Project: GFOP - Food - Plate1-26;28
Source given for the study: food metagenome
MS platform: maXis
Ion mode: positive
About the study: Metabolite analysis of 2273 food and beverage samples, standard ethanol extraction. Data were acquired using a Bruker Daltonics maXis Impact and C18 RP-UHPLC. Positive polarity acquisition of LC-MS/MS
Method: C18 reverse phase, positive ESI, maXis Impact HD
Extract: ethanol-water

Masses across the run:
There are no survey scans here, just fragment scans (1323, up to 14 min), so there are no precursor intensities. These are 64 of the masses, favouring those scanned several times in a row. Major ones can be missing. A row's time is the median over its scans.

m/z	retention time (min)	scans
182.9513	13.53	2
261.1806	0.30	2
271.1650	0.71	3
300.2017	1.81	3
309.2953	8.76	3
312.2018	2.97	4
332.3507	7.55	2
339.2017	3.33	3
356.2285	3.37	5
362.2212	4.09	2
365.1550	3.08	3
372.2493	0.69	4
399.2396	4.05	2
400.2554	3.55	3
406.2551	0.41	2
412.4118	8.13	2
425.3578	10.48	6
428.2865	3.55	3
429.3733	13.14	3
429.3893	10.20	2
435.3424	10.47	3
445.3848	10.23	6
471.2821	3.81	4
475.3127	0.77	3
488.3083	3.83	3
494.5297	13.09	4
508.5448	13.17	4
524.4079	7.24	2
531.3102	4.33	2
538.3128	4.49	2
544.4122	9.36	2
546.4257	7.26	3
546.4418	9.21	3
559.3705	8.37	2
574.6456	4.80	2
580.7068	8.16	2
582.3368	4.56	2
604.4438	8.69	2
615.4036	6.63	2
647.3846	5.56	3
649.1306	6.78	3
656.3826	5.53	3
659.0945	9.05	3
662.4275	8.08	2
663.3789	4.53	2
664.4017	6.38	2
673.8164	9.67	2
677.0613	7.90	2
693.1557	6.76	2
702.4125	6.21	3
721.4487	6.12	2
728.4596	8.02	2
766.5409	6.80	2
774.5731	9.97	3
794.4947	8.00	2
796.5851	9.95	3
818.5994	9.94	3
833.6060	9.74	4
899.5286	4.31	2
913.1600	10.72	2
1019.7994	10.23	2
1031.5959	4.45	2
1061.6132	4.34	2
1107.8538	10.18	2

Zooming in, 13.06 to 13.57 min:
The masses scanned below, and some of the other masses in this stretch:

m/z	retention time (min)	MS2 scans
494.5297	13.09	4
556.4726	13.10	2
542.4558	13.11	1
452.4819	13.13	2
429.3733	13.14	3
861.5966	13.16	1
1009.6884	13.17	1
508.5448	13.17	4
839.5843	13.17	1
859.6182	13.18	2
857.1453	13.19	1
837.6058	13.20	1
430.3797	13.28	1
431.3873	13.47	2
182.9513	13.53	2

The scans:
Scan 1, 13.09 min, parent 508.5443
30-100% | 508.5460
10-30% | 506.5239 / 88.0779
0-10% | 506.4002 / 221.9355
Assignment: Ion formula C34H70NO+; adduct and structure open. A better scan would help confirm this.

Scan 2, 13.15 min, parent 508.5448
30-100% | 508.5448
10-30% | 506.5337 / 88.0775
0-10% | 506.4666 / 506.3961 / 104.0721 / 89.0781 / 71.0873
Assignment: Ion formula C34H70NO+; adduct and structure open. A better scan would help confirm this.

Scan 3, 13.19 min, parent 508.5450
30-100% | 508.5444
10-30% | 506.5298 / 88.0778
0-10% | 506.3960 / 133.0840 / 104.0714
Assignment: Ion formula C34H70NO+; adduct and structure open. A better scan would help confirm this.

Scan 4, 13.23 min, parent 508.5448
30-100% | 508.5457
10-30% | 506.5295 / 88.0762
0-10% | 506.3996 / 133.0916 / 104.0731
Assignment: Ion formula C34H70NO+; adduct and structure open.

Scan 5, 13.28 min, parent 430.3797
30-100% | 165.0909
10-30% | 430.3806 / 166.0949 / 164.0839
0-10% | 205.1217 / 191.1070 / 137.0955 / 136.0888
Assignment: Formula C29H50O2, ion [M]+. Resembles alpha-Tocopherol (Cc1c(C)c2c(c(C)c1O)CCC(C)(CCCC(C)CCCC(C)CCCC(C)C)O2) but not peak for peak; possibly an isomer. The spectrum does not place double bonds or branches.
Peaks: m/z 165.0909 C10H13O2+ | m/z 205.1217 C13H17O2+ | m/z 430.3806 C29H50O2+ (precursor)

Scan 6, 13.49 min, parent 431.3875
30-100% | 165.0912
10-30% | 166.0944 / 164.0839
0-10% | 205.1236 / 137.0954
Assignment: alpha-Tocopherol, Cc1c(C)c2c(c(C)c1O)CCC(C)(CCCC(C)CCCC(C)CCCC(C)C)O2 or a close isomer (C29H50O2, [M+H]+).
Peaks: m/z 164.0839 C10H12O2+• | m/z 165.0912 C10H13O2+ | m/z 205.1236 C13H17O2+

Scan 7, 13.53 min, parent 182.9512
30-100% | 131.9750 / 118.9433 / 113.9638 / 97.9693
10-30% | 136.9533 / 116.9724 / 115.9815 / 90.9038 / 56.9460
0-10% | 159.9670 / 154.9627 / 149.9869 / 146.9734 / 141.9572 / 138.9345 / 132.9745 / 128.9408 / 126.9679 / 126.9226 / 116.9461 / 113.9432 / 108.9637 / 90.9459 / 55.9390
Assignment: Reads as inorganic or metal-containing ion.

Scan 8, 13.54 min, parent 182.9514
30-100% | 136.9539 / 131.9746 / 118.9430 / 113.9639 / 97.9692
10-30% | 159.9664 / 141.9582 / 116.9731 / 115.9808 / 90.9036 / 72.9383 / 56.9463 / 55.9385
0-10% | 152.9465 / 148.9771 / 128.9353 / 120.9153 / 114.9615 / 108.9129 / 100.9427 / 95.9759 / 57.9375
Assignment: Reads as inorganic or metal-containing ion.

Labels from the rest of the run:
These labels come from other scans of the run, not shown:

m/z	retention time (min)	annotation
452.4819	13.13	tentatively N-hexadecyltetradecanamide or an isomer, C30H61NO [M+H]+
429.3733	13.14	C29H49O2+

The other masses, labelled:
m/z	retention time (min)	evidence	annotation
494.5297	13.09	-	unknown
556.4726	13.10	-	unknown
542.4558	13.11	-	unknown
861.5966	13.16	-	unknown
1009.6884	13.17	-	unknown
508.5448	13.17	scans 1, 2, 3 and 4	probably C34H70NO+
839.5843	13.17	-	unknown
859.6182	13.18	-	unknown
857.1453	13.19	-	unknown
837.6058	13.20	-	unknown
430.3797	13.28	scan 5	tentatively alpha-Tocopherol or an isomer, C29H50O2 [M]+
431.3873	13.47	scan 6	alpha-Tocopherol or an isomer, C29H50O2 [M+H]+
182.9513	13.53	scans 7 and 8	probably an inorganic or metal-containing ion